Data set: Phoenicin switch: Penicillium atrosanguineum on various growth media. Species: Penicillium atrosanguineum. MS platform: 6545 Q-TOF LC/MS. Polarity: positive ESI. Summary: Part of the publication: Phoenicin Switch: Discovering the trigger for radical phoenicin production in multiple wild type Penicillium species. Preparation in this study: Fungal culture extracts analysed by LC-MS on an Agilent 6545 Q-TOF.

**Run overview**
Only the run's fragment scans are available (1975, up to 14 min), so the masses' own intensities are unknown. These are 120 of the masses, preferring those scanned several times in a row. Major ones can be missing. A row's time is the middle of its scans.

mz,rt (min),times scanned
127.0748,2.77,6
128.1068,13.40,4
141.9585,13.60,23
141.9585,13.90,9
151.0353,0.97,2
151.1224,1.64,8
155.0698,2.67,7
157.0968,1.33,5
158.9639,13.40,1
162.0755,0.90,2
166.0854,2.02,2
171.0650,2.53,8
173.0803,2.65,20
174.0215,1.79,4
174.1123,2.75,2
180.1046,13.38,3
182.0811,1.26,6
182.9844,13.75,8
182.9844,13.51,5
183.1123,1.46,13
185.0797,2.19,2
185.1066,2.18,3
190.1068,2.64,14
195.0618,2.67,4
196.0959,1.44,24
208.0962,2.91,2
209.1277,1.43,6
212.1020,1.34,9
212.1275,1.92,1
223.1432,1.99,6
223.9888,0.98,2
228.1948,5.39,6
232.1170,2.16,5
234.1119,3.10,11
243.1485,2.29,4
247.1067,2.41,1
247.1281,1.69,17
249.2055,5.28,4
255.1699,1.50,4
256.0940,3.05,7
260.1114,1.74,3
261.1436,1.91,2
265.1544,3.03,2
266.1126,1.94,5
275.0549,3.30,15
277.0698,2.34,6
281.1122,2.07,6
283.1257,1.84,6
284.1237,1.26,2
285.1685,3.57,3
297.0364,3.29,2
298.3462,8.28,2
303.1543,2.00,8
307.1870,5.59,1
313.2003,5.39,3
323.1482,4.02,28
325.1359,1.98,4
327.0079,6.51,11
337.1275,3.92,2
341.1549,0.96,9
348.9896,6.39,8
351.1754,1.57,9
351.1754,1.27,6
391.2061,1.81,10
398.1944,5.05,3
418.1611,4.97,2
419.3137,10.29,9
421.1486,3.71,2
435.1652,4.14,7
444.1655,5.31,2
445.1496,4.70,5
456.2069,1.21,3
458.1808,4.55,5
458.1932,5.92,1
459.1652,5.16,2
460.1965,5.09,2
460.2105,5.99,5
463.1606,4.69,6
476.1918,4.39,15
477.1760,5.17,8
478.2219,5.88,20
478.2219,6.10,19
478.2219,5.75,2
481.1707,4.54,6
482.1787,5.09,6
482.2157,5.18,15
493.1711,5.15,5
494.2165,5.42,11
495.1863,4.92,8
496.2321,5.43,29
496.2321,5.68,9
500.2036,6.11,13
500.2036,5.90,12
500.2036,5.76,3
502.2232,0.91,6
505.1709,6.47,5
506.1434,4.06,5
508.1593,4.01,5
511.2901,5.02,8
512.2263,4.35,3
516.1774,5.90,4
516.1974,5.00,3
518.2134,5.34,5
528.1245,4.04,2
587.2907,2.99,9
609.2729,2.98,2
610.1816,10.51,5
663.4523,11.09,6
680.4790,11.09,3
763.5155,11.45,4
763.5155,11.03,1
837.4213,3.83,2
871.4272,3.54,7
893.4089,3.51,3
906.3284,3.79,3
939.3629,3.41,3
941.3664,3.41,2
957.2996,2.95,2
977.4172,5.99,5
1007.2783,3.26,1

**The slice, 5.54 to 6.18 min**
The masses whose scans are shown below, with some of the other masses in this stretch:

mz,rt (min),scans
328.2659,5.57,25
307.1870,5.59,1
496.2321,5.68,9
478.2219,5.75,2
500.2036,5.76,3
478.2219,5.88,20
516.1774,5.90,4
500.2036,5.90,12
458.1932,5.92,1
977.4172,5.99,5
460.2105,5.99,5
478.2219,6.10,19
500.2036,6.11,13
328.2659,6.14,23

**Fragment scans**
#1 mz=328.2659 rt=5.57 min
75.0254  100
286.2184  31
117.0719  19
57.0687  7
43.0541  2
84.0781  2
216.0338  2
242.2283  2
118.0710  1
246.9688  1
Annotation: Losses from the precursor: C3H6 to 286.2184. Ranked ion formulas (unconfirmed): C19H38NOS+ 0.21.

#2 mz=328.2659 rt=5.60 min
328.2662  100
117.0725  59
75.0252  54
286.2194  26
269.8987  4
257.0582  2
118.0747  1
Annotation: Losses from the precursor: C3H6 to 286.2194. Ranked ion formulas (unconfirmed): C19H38NOS+ 0.31.

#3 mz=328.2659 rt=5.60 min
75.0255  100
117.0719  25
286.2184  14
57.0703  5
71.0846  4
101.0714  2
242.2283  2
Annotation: Losses from the precursor: C3H6 to 286.2184. Ranked ion formulas (unconfirmed): C19H38NOS+ 0.19.

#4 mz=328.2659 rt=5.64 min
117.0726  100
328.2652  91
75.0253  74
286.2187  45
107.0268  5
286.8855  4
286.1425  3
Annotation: Losses from the precursor: C3H6 to 286.2187. Ranked ion formulas (unconfirmed): C19H38NOS+ 0.29.

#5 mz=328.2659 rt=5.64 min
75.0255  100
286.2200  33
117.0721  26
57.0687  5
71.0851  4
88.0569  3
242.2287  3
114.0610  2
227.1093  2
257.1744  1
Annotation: Losses from the precursor: C3H6 to 286.2200. Ranked ion formulas (unconfirmed): C19H38NOS+ 0.28.

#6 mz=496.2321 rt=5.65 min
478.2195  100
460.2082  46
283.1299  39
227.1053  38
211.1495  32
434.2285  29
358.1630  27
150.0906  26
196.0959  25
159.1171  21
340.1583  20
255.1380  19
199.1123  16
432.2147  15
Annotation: Best ion formula, uncertain: C28H34NO7+. A better scan would help confirm this.
Assigned peaks:
- 150.0906: C9H12NO+
- 159.1171: C12H15+
- 196.0959: C10H14NO3+
- 199.1123: C14H15O+
- 227.1053: C15H15O2+
- 255.1380: C17H19O2+
- 358.1630: C20H24NO5+
- 432.2147: C27H30NO4+ loss of CH2O2 + H2O
- 460.2082: C28H30NO5+ loss of 2 H2O
- 478.2195: C28H32NO6+ loss of H2O

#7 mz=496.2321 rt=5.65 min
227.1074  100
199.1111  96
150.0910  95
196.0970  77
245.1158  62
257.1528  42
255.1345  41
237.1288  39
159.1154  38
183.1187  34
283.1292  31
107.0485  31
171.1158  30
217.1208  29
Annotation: Best ion formula, uncertain: C28H34NO7+.
Assigned peaks:
- 107.0485: C7H7O+
- 150.0910: C9H12NO+
- 171.1158: C13H15+
- 196.0970: C10H14NO3+
- 199.1111: C14H15O+
- 217.1208: C14H17O2+
- 227.1074: C15H15O2+
- 245.1158: C15H17O3+
- 257.1528: C17H21O2+

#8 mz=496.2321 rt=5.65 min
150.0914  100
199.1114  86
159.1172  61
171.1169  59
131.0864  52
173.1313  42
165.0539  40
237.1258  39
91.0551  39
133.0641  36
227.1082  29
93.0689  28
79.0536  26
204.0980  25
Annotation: Composition C28H34NO7+; not identified further.
Assigned peaks:
- 79.0536: C6H7+
- 91.0551: C7H7+
- 93.0689: C7H9+
- 133.0641: C9H9O+
- 150.0914: C9H12NO+
- 159.1172: C12H15+
- 165.0539: C9H9O3+
- 171.1169: C13H15+
- 173.1313: C13H17+
- 199.1114: C14H15O+
- 237.1258: C17H17O+

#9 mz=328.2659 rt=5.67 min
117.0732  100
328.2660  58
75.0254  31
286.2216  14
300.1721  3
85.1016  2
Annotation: Ranked ion formulas (unconfirmed): C19H38NOS+ 0.20.

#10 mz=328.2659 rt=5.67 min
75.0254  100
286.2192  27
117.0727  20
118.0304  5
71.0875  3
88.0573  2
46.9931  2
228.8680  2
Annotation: Losses from the precursor: C3H6 to 286.2192. Ranked ion formulas (unconfirmed): C19H38NOS+ 0.24.

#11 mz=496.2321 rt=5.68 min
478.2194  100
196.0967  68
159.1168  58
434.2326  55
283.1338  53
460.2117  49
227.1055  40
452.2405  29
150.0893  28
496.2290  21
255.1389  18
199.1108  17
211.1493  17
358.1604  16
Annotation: Composition C28H34NO7+; not identified further.
Assigned peaks:
- 159.1168: C12H15+
- 196.0967: C10H14NO3+
- 199.1108: C14H15O+
- 227.1055: C15H15O2+
- 255.1389: C17H19O2+
- 283.1338: C18H19O3+
- 434.2326: C27H32NO4+ loss of CH2O3
- 452.2405: C27H34NO5+ loss of CO2
- 460.2117: C28H30NO5+ loss of 2 H2O
- 478.2194: C28H32NO6+ loss of H2O
- 496.2290: C28H34NO7+ precursor

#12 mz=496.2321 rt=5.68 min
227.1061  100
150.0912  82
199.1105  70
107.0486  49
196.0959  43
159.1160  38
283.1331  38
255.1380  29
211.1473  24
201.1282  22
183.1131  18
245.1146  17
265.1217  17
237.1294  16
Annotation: Best ion formula, uncertain: C28H34NO7+.
Assigned peaks:
- 107.0486: C7H7O+
- 150.0912: C9H12NO+
- 159.1160: C12H15+
- 196.0959: C10H14NO3+
- 199.1105: C14H15O+
- 201.1282: C14H17O+
- 211.1473: C16H19+
- 227.1061: C15H15O2+
- 255.1380: C17H19O2+
- 265.1217: C18H17O2+
- 283.1331: C18H19O3+

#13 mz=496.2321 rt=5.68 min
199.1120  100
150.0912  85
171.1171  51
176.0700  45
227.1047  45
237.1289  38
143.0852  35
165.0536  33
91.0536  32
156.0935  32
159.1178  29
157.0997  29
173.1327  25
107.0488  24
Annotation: Composition C28H34NO7+; not identified further.
Assigned peaks:
- 91.0536: C7H7+
- 107.0488: C7H7O+
- 143.0852: C11H11+
- 150.0912: C9H12NO+
- 156.0935: C12H12+•
- 165.0536: C9H9O3+
- 171.1171: C13H15+
- 173.1327: C13H17+
- 176.0700: C10H10NO2+
- 199.1120: C14H15O+

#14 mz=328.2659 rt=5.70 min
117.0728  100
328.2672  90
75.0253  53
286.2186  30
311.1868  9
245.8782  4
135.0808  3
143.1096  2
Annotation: Losses from the precursor: C3H6 to 286.2186. Ranked ion formulas (unconfirmed): C19H38NOS+ 0.30.

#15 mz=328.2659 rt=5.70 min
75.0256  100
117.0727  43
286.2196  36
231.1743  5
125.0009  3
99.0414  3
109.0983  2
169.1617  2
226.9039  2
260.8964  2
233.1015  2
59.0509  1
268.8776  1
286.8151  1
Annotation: Losses from the precursor: C3H6 to 286.2196. Ranked ion formulas (unconfirmed): C19H38NOS+ 0.33.

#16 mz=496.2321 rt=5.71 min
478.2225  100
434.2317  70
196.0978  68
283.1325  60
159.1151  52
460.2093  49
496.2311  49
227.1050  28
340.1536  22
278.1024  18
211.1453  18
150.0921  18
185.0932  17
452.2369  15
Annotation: Composition C28H34NO7+; not identified further.
Assigned peaks:
- 150.0921: C9H12NO+
- 227.1050: C15H15O2+
- 278.1024: C14H16NO5+
- 283.1325: C18H19O3+
- 340.1536: C20H22NO4+
- 434.2317: C27H32NO4+ loss of CH2O3
- 460.2093: C28H30NO5+ loss of 2 H2O
- 478.2225: C28H32NO6+ loss of H2O
- 496.2311: C28H34NO7+ precursor

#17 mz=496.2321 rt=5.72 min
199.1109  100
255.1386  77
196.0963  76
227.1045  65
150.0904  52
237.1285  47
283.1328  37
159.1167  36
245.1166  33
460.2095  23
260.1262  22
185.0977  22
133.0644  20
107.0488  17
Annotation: Best ion formula, uncertain: C28H34NO7+.
Assigned peaks:
- 107.0488: C7H7O+
- 133.0644: C9H9O+
- 150.0904: C9H12NO+
- 159.1167: C12H15+
- 196.0963: C10H14NO3+
- 199.1109: C14H15O+
- 237.1285: C17H17O+
- 245.1166: C15H17O3+
- 255.1386: C17H19O2+
- 260.1262: C15H18NO3+
- 283.1328: C18H19O3+
- 460.2095: C28H30NO5+ loss of 2 H2O

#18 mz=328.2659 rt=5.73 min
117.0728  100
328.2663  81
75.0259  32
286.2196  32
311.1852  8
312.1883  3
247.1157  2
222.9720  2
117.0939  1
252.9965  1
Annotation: Losses from the precursor: C3H6 to 286.2196. Ranked ion formulas (unconfirmed): C19H38NOS+ 0.33.

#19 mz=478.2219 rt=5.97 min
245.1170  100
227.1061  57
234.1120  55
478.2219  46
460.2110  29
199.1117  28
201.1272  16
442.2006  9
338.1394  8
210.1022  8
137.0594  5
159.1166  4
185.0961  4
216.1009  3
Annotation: C28H32NO6+; most likely C28H31NO6 as [M+H]+. No structure assigned.
Assigned peaks:
- 137.0594: C8H9O2+
- 159.1166: C12H15+
- 185.0961: C13H13O+
- 199.1117: C14H15O+
- 201.1272: C14H17O+
- 227.1061: C15H15O2+
- 234.1120: C13H16NO3+
- 245.1170: C15H17O3+
- 338.1394: C20H20NO4+
- 442.2006: C28H28NO4+ loss of 2 H2O
- 460.2110: C28H30NO5+ loss of H2O
- 478.2219: C28H32NO6+ precursor

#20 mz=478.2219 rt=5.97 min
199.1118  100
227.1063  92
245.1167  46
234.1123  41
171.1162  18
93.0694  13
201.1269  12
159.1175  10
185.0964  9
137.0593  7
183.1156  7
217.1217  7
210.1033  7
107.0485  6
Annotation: Best ion formula, uncertain: C28H32NO6+.
Assigned peaks:
- 93.0694: C7H9+
- 107.0485: C7H7O+
- 137.0593: C8H9O2+
- 159.1175: C12H15+
- 171.1162: C13H15+
- 183.1156: C14H15+
- 185.0964: C13H13O+
- 199.1118: C14H15O+
- 201.1269: C14H17O+
- 217.1217: C14H17O2+
- 227.1063: C15H15O2+
- 234.1123: C13H16NO3+
- 245.1167: C15H17O3+

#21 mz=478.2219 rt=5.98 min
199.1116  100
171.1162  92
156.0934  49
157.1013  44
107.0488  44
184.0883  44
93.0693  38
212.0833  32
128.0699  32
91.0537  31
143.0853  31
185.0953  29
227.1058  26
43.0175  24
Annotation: Best ion formula, uncertain: C28H32NO6+. A better scan would help confirm this.
Assigned peaks:
- 43.0175: C2H3O+
- 91.0537: C7H7+
- 93.0693: C7H9+
- 107.0488: C7H7O+
- 128.0699: C6H10NO2+
- 143.0853: C11H11+
- 156.0934: C12H12+•
- 157.1013: C12H13+
- 171.1162: C13H15+
- 184.0883: C13H12O+•
- 185.0953: C13H13O+
- 199.1116: C14H15O+
- 212.0833: C14H12O2+•
- 227.1058: C15H15O2+

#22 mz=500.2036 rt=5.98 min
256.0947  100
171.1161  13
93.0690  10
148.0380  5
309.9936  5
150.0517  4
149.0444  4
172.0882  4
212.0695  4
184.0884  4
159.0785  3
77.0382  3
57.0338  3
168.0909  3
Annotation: Appears at about the same time as scan 19, and the two masses fit one molecule, C28H31NO6, as [M+H]+ there and [M+Na]+ here. That would make the ion C28H31NNaO6+.
Assigned peaks:
- 93.0690: C7H9+
- 149.0444: C5H9O5+
- 150.0517: C6H9NNaO2+
- 171.1161: C13H15+
- 256.0947: C13H15NNaO3+

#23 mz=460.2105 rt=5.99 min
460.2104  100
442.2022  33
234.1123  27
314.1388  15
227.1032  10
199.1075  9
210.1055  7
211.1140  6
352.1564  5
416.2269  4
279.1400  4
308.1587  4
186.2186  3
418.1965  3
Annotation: Best ion formula, uncertain: C28H30NO5+. This ion alone may not settle the call.
Assigned peaks:
- 234.1123: C13H16NO3+
- 314.1388: C18H20NO4+
- 442.2022: C28H28NO4+ loss of H2O
- 460.2104: C28H30NO5+ precursor

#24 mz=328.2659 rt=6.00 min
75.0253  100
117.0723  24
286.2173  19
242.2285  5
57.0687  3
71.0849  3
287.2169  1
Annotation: Ranked ion formulas (unconfirmed): C19H38NOS+ 0.16.

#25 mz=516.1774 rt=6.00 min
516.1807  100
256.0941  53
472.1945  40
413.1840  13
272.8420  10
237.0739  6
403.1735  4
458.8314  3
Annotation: Appears at about the same time as scan 19, and together they fit one molecule, C28H31NO6, as [M+H]+ there and [M+K]+ here. The ion is then C28H31KNO6+.
Assigned peaks:
- 237.0739: C12H13O5+
- 256.0941: C10H19KNO4+
- 413.1840: C23H27NO6+•
- 516.1807: C28H31KNO6+ precursor

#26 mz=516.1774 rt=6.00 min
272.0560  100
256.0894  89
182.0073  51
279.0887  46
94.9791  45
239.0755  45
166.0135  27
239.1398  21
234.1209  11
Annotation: Appears at about the same time as scan 19, and together they fit one molecule, C28H31NO6, as [M+H]+ there and [M+K]+ here. So this ion is probably C28H31KNO6+.
Assigned peaks:
- 166.0135: C7H4NO4+
- 182.0073: C7H4NO5+
- 256.0894: C19H12O+•
- 272.0560: C14H10NO5+
- 279.0887: C17H13NO3+•

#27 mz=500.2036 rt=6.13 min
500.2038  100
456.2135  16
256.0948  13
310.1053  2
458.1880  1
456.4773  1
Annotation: Best ion formula, uncertain: C28H31NNaO6+.
Assigned peaks:
- 256.0948: C13H15NNaO3+
- 456.2135: C27H31NNaO4+ loss of CO2
- 500.2038: C28H31NNaO6+ precursor

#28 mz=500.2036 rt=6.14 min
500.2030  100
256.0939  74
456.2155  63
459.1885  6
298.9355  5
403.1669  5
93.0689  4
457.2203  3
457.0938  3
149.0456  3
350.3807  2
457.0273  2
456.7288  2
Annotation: Best ion formula, uncertain: C28H31NNaO6+. This ion alone may not settle the call.
Assigned peaks:
- 93.0689: C7H9+
- 256.0939: C13H15NNaO3+
- 456.2155: C27H31NNaO4+ loss of CO2
- 500.2030: C28H31NNaO6+ precursor

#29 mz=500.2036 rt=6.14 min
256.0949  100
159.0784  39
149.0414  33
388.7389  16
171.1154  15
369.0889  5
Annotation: Best ion formula, uncertain: C28H31NNaO6+. This ion alone may not settle the call.
Assigned peaks:
- 159.0784: C9H12NaO+

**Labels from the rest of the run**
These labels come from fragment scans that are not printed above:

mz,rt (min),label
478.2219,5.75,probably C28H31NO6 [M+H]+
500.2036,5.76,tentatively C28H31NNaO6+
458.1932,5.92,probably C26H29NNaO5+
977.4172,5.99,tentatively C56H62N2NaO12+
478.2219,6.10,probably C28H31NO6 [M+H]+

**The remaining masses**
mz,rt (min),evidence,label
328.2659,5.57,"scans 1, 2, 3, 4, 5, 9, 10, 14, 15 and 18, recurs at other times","no label (perhaps background, or a peak's tail)"
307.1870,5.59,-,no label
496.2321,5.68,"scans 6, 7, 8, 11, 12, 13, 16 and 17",tentatively C28H34NO7+
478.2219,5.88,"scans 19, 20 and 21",probably C28H31NO6 [M+H]+
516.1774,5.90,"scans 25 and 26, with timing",probably [M+K]+ of the molecule that gives 478.2219 (C28H31NO6)
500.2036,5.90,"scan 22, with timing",probably [M+Na]+ of the molecule that gives 478.2219 (C28H31NO6)
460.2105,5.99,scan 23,tentatively C28H30NO5+
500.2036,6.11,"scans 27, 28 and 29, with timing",probably [M+Na]+ of the molecule that gives 478.2219 (C28H31NO6)
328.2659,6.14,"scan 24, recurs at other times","no label (perhaps background, or a peak's tail)"

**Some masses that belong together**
- At 5.88 min, 3 masses probably come from one molecule, C28H31NO6: 478.2219 [M+H]+, 500.2036 [M+Na]+ and 516.1774 [M+K]+.
- At 6.10 min, 2 masses probably come from one molecule, C28H31NO6: 478.2219 [M+H]+ and 500.2036 [M+Na]+.